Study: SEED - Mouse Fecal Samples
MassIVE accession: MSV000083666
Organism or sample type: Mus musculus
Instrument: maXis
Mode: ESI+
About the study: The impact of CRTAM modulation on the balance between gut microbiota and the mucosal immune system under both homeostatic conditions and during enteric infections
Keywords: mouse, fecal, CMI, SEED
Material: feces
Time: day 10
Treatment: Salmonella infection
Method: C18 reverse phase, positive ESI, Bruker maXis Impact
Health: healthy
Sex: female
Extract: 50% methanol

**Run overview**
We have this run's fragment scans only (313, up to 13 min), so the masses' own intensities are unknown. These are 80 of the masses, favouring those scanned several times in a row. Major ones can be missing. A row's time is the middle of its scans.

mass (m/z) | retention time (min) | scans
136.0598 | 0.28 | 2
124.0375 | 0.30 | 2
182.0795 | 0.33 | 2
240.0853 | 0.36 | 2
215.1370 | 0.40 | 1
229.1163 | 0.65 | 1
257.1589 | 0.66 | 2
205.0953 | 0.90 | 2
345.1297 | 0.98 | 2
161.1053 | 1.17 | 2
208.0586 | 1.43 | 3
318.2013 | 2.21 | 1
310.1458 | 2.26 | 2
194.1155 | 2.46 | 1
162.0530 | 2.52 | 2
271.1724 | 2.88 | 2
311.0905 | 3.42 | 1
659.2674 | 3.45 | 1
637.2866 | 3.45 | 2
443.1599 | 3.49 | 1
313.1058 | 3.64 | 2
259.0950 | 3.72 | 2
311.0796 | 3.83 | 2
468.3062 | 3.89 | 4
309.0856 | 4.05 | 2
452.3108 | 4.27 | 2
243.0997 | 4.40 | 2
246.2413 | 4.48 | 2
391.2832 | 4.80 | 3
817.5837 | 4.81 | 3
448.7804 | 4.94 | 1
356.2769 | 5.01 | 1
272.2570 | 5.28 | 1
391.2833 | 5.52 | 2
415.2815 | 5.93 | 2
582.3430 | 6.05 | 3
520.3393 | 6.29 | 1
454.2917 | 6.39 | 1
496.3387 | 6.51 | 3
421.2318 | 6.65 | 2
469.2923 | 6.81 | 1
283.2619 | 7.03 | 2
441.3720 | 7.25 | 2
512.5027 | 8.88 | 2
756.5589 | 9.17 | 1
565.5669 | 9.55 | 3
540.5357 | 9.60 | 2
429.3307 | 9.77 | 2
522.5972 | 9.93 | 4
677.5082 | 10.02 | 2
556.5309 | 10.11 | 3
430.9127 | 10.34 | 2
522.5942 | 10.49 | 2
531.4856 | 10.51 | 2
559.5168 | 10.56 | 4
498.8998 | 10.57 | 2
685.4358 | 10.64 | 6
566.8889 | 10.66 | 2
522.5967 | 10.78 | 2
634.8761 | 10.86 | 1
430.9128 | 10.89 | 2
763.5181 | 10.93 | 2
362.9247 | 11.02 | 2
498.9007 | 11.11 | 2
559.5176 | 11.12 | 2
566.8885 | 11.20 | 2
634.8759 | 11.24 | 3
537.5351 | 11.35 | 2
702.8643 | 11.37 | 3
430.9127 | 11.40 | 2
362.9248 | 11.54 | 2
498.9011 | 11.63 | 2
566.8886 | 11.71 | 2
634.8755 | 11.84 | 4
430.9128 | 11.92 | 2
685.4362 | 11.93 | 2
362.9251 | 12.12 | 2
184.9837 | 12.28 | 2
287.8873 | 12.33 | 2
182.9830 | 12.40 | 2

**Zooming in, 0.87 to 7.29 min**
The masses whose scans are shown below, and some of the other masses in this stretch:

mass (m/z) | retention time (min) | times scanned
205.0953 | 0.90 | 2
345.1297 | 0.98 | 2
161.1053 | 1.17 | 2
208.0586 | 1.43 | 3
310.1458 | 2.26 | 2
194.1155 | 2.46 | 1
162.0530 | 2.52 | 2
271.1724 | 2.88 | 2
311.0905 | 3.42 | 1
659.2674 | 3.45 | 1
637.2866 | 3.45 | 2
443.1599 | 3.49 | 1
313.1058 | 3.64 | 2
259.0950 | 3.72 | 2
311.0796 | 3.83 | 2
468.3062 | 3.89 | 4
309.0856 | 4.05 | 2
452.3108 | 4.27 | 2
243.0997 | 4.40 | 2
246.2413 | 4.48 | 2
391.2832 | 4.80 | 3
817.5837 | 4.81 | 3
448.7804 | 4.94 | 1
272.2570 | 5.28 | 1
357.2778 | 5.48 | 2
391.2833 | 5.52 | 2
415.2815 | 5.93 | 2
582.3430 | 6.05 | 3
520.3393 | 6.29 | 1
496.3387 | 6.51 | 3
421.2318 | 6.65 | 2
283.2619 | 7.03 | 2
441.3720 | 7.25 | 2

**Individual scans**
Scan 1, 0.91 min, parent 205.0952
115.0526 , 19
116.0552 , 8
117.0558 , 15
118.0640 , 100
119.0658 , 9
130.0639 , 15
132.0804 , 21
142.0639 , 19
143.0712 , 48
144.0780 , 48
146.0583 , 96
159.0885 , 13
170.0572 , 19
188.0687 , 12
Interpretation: Putatively Tryptophan (C11H12N2O2, [M+H]+): NC(Cc1c[nH]c2ccccc12)C(=O)O.
Assigned peaks:
188.0687 = C11H10NO2+ (NH3 lost)
170.0572 = C11H8NO+ (H2O + NH3 lost)
146.0583 = C9H8NO+ (C2H5NO lost)
143.0712 = C10H9N+•
142.0639 = C10H8N+ (CH5NO2 lost)
132.0804 = C9H10N+ (C2H3NO2 lost)
130.0639 = C9H8N+ indolylmethyl (quinolinium)
118.0640 = C8H8N+ (C3H5NO2 lost)
117.0558 = C8H7N+•
115.0526 = C9H7+ (C2H6N2O2 lost)

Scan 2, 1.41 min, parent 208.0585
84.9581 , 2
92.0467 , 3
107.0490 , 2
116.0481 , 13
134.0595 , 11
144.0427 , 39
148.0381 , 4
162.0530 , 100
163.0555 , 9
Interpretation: C10H10NO4+; most likely C10H9NO4 as [M+H]+. No structure assigned. Likely class: Indoles and derivatives.
Assigned peaks:
162.0530 = C9H8NO2+ (CH2O2 lost)
144.0427 = C9H6NO+ (CH2O2 + H2O lost)
134.0595 = C8H8NO+ (C2H2O3 lost)
116.0481 = C8H6N+ (C2H4O4 lost)
Structure candidates for C10H9NO4 [M+H]+, most likely first:
2-(7-hydroxy-2-oxo-1,3-dihydroindol-3-yl)acetic acid, O=C(O)CC1C(=O)Nc2c(O)cccc21: 14%
2-(6-hydroxy-2-oxo-1,3-dihydroindol-3-yl)acetic acid, O=C(O)CC1C(=O)Nc2cc(O)ccc21: 5%
2-(5-hydroxy-2-oxo-1,3-dihydroindol-3-yl)acetic acid, O=C(O)CC1C(=O)Nc2ccc(O)cc21 (in silico): 3%
none of these: 78%

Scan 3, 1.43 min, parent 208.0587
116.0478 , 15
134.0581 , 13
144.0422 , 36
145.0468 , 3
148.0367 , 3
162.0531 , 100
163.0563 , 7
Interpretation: C10H10NO4+; most likely C10H9NO4 as [M+H]+. No structure assigned. Likely class: Indoles and derivatives.
Assigned peaks:
162.0531 = C9H8NO2+ (CH2O2 lost)
144.0422 = C9H6NO+ (CH2O2 + H2O lost)
134.0581 = C8H8NO+ (C2H2O3 lost)
116.0478 = C8H6N+ (C2H4O4 lost)
Structure candidates for C10H9NO4 [M+H]+, most likely first:
2-(7-hydroxy-2-oxo-1,3-dihydroindol-3-yl)acetic acid, O=C(O)CC1C(=O)Nc2c(O)cccc21: 14%
2-(6-hydroxy-2-oxo-1,3-dihydroindol-3-yl)acetic acid, O=C(O)CC1C(=O)Nc2cc(O)ccc21: 5%
2-(5-hydroxy-2-oxo-1,3-dihydroindol-3-yl)acetic acid, O=C(O)CC1C(=O)Nc2ccc(O)cc21 (in silico): 3%
none of these: 78%

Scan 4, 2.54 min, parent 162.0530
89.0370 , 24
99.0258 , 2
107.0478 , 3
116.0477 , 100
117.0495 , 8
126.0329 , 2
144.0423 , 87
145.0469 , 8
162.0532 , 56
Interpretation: C9H8NO2+; most likely C9H7NO2 as [M+H]+. No structure assigned.
Assigned peaks:
162.0532 = C9H8NO2+ precursor
144.0423 = C9H6NO+ (H2O lost)
116.0477 = C8H6N+ (CH2O2 lost)
89.0370 = C7H5+ (C2H3NO2 lost)
Structure candidates for C9H7NO2 [M+H]+, most likely first:
2,4-Quinolinediol, Oc1cc(O)c2ccccc2n1: 21%
2,8-Quinolinediol, O=c1ccc2cccc(O)c2[nH]1: 6%
quinoline-2,6-diol, Oc1ccc2nc(O)ccc2c1: 4%
7-hydroxy-1H-quinolin-2-one, O=c1ccc2ccc(O)cc2[nH]1: 4%
none of these: 65%

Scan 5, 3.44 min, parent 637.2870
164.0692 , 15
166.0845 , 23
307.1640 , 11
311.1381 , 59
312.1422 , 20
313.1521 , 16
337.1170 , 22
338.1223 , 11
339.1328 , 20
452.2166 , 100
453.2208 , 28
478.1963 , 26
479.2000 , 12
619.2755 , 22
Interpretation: C33H41N4O9+; most likely C33H40N4O9 as [M+H]+. No structure assigned.
Assigned peaks:
478.1963 = C31H28NO4+
452.2166 = C30H30NO3+
338.1223 = C19H18N2O4+•
313.1521 = C18H21N2O3+
166.0845 = C9H12NO2+
164.0692 = C9H10NO2+
Structure candidates for C33H40N4O9 [M+H]+, most likely first:
CC1=C(CCC(=O)O)C(=Cc2[nH]c(CC3NC(=O)C(C(O)CO)=C3C)c(C)c2CCC(=O)O)N=C1C=C1NC(=O)C(C)=C1CCO (in silico): 6%
Cc1c(C=O)[nH]c(Cc2[nH]c3c(c2C)C(=O)C(C(=O)O)C3c2[nH]c(CC3NC(=O)C(CO)C3C)c(C)c2CCC(=O)O)c1CCO (in silico): 4%
none of these: 90%

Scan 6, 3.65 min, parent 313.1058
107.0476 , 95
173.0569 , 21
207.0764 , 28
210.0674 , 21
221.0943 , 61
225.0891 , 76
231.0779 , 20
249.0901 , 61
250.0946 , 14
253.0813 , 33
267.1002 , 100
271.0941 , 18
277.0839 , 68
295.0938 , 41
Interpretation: C18H17O5+; most likely C18H16O5 as [M+H]+. No structure assigned.
Assigned peaks:
295.0938 = C18H15O4+ (H2O lost)
277.0839 = C18H13O3+ (2 H2O lost)
271.0941 = C16H15O4+ (C2H2O lost)
267.1002 = C17H15O3+ (CH2O2 lost)
231.0779 = C17H11O+
225.0891 = C15H13O2+ (C3H4O3 lost)
221.0943 = C16H13O+ (C2H4O4 lost)
173.0569 = C11H9O2+
107.0476 = C7H7O+

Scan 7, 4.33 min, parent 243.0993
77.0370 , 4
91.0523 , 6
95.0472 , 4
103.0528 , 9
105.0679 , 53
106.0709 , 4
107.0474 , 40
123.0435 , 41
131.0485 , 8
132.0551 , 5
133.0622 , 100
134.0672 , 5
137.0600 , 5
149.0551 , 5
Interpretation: Neutral formula C15H14O3 ([M+H]+); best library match Equol, SMILES Oc1ccc(C2COc3cc(O)ccc3C2)cc1.
Assigned peaks:
133.0622 = C9H9O+
131.0485 = C9H7O+
123.0435 = C7H7O2+
107.0474 = C7H7O+ hydroxybenzyl
105.0679 = C8H9+
103.0528 = C8H7+
91.0523 = C7H7+ benzyl/tropylium

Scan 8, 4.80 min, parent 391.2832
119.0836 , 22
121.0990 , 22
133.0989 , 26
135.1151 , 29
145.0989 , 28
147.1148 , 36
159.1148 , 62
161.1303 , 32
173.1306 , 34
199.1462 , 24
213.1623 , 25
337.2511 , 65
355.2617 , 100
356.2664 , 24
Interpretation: C24H39O4+; most likely C24H38O4 as [M+H]+. No structure assigned.
Assigned peaks:
355.2617 = C24H35O2+ (2 H2O lost)
337.2511 = C24H33O+ (3 H2O lost)
213.1623 = C16H21+
199.1462 = C15H19+
173.1306 = C13H17+
161.1303 = C12H17+
159.1148 = C12H15+
147.1148 = C11H15+
145.0989 = C11H13+
135.1151 = C10H15+
133.0989 = C10H13+
121.0990 = C9H13+
119.0836 = C9H11+
Structure candidates, most likely first:
CC(CCC(=O)O)C1CCC2C3CC(=O)C4CC(O)CCC4(C)C3CCC12C as [M+H]+: 16%
3beta,7beta-Dihydroxychol-5-en-24-oic Acid, CC(CCC(=O)O)C1CCC2C3C(O)C=C4CC(O)CCC4(C)C3CCC12C as [M+H]+: 6%
Muricholic acid, CC(CCC(=O)O)C1CCC2C3C(O)C(O)C4CC(O)CCC4(C)C3CCC12C as [M+H-H2O]+: 4%
12alpha-hydroxy-3-oxo-5beta-cholan-24-oate, CC(CCC(=O)O)C1CCC2C3CCC4CC(=O)CCC4(C)C3CC(O)C12C as [M+H]+: 4%
none of these: 70%

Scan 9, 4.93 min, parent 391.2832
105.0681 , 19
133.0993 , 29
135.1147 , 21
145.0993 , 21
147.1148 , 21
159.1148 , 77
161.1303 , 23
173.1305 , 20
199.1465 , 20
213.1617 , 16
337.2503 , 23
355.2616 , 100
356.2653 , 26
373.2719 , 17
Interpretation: Composition C24H39O4+; not identified further.
Assigned peaks:
373.2719 = C24H37O3+ (H2O lost)
355.2616 = C24H35O2+ (2 H2O lost)
337.2503 = C24H33O+ (3 H2O lost)
213.1617 = C16H21+
199.1465 = C15H19+
173.1305 = C13H17+
161.1303 = C12H17+
159.1148 = C12H15+
147.1148 = C11H15+
145.0993 = C11H13+
135.1147 = C10H15+
133.0993 = C10H13+
105.0681 = C8H9+

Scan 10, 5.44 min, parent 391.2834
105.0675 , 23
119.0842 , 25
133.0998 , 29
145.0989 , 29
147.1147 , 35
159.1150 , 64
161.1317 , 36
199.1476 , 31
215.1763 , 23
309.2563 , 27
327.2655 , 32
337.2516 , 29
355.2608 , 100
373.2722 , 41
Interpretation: Composition C24H39O4+; not identified further.
Assigned peaks:
373.2722 = C24H37O3+ (H2O lost)
355.2608 = C24H35O2+ (2 H2O lost)
327.2655 = C23H35O+ (CH2O2 + H2O lost)
309.2563 = C23H33+
215.1763 = C16H23+
161.1317 = C12H17+
159.1150 = C12H15+
147.1147 = C11H15+
145.0989 = C11H13+
133.0998 = C10H13+
119.0842 = C9H11+

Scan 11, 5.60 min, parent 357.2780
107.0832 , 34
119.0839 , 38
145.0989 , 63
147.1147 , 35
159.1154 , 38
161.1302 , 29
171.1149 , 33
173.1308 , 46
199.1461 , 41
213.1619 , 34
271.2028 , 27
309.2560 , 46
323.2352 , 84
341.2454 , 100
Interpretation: Best ion formula, uncertain: C24H37O2+.
Assigned peaks:
341.2454 = C23H33O2+ (CH4 lost)
323.2352 = C23H31O+
309.2560 = C23H33+ (CH4O2 lost)
271.2028 = C19H27O+ (C5H10O lost)
213.1619 = C16H21+
199.1461 = C15H19+
173.1308 = C13H17+
171.1149 = C13H15+
161.1302 = C12H17+
159.1154 = C12H15+
147.1147 = C11H15+
145.0989 = C11H13+
119.0839 = C9H11+
Structure candidates, most likely first:
CC(C=CC(=O)O)C1CCC2C3CCC4CC=CCC4(C)C3CCC12C as [M+H]+: 9%
CC(CCC=O)C1CCC2C3CCC4CC(O)CCC4(C)C3CC(=O)C12C as [M+H-H2O]+: 5%
CC(C=CC=O)C1CCC2C3CCC4CCCCC4(C=O)C3CCC12C as [M+H]+: 3%
none of these: 83%

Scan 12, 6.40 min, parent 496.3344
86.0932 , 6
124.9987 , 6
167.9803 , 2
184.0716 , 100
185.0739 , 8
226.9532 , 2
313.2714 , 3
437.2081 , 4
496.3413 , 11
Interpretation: Composition C24H51NO7P+; not identified further. Likely class: Glycerophospholipids.
Assigned peaks:
184.0716 = C5H15NO4P+
124.9987 = C2H6O4P+

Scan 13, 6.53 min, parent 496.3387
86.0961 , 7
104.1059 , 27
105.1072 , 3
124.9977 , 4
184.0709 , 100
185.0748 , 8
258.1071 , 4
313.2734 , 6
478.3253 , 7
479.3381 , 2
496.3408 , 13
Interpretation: Lipid: LPC 16:0 (C24H50NO7P, [M+H]+).
Assigned peaks:
478.3253 = C24H49NO6P+ (H2O lost)
184.0709 = C5H15NO4P+
104.1059 = C5H14NO+
86.0961 = C5H12N+

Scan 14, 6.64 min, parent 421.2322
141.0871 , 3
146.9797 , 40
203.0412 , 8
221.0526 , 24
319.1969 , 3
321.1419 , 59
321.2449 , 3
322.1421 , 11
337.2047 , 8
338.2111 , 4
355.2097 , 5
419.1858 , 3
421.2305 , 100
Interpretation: C18H39NaO7P+; most likely C18H39O7P as [M+Na]+. No structure assigned. Likely class: Organic phosphoric acids and derivatives.
Assigned peaks:
421.2305 = C18H39NaO7P+ precursor
321.1419 = C12H27NaO6P+
319.1969 = C14H33NaO4P+
221.0526 = C6H15NaO5P+
203.0412 = C6H13NaO4P+
146.9797 = C2H5NaO4P+
141.0871 = C6H14NaO2+
Structure candidates for C18H39O7P [M+Na]+, most likely first:
Tri(butoxyethyl)phosphate, CCCCOCCOP(=O)(OCCOCCCC)OCCOCCCC: 17%
none of these: 83%

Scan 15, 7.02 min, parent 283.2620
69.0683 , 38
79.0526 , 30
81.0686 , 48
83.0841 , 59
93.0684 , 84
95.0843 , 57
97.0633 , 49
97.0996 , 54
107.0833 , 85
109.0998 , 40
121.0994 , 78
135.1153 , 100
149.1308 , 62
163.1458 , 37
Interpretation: C18H35O2+; most likely C18H34O2 as [M+H]+. No structure assigned. Likely class: Fatty Acyls.
Assigned peaks:
149.1308 = C11H17+
135.1153 = C10H15+
121.0994 = C9H13+
109.0998 = C8H13+
107.0833 = C8H11+
97.0996 = C7H13+
97.0633 = C6H9O+
95.0843 = C7H11+
93.0684 = C7H9+
83.0841 = C6H11+
81.0686 = C6H9+
79.0526 = C6H7+
69.0683 = C5H9+

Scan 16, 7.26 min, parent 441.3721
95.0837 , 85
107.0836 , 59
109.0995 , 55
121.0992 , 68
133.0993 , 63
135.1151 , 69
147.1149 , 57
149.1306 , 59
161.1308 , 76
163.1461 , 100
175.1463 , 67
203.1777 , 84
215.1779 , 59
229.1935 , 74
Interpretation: Level 2: Soyaspongenol C | C30H48O2 | [M+H]+ | CC1(C)C=CC2(C)CCC3(C)C(=CCC4C5(C)CCC(O)C(C)(CO)C5CCC43C)C2C1.
Assigned peaks:
229.1935 = C17H25+
215.1779 = C16H23+
203.1777 = C15H23+
175.1463 = C13H19+
163.1461 = C12H19+
161.1308 = C12H17+
149.1306 = C11H17+
147.1149 = C11H15+
135.1151 = C10H15+
133.0993 = C10H13+
121.0992 = C9H13+
109.0995 = C8H13+
107.0836 = C8H11+
95.0837 = C7H11+

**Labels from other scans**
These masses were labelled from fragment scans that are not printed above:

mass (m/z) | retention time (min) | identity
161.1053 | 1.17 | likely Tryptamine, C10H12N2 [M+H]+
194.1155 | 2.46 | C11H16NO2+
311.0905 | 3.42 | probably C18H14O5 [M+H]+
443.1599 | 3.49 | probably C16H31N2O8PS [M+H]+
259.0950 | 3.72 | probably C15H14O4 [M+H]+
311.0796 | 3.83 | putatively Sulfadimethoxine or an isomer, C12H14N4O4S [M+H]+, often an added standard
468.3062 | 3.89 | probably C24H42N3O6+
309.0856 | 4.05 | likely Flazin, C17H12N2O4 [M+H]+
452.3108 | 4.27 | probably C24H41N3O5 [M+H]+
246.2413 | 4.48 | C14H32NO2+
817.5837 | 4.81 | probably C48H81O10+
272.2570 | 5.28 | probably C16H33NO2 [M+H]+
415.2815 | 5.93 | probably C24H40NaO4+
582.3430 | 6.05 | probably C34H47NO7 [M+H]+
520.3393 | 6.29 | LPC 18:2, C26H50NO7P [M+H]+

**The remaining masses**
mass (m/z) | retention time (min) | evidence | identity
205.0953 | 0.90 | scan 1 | putatively Tryptophan, C11H12N2O2 [M+H]+
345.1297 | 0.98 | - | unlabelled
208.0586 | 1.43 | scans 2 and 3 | probably C10H9NO4 [M+H]+
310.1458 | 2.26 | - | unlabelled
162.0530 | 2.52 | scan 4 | probably C9H7NO2 [M+H]+
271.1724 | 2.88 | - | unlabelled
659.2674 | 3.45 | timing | probably [M+Na]+ of the molecule that gives 637.2866 (C33H40N4O9)
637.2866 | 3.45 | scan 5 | probably C33H40N4O9 [M+H]+
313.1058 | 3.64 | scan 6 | probably C18H16O5 [M+H]+
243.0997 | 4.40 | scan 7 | putatively Equol, C15H14O3 [M+H]+
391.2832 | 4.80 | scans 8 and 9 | probably C24H38O4 [M+H]+
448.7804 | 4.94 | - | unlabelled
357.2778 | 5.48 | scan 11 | tentatively C24H37O2+
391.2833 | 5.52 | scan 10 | C24H39O4+
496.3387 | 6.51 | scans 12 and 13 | LPC 16:0, C24H50NO7P [M+H]+
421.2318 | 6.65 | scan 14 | probably C18H39O7P [M+Na]+
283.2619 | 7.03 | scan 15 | probably C18H34O2 [M+H]+
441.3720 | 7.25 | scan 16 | putatively Soyaspongenol C, C30H48O2 [M+H]+

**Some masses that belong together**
- At 3.45 min, 2 masses probably come from one molecule, C33H40N4O9: 637.2866 [M+H]+ and 659.2674 [M+Na]+.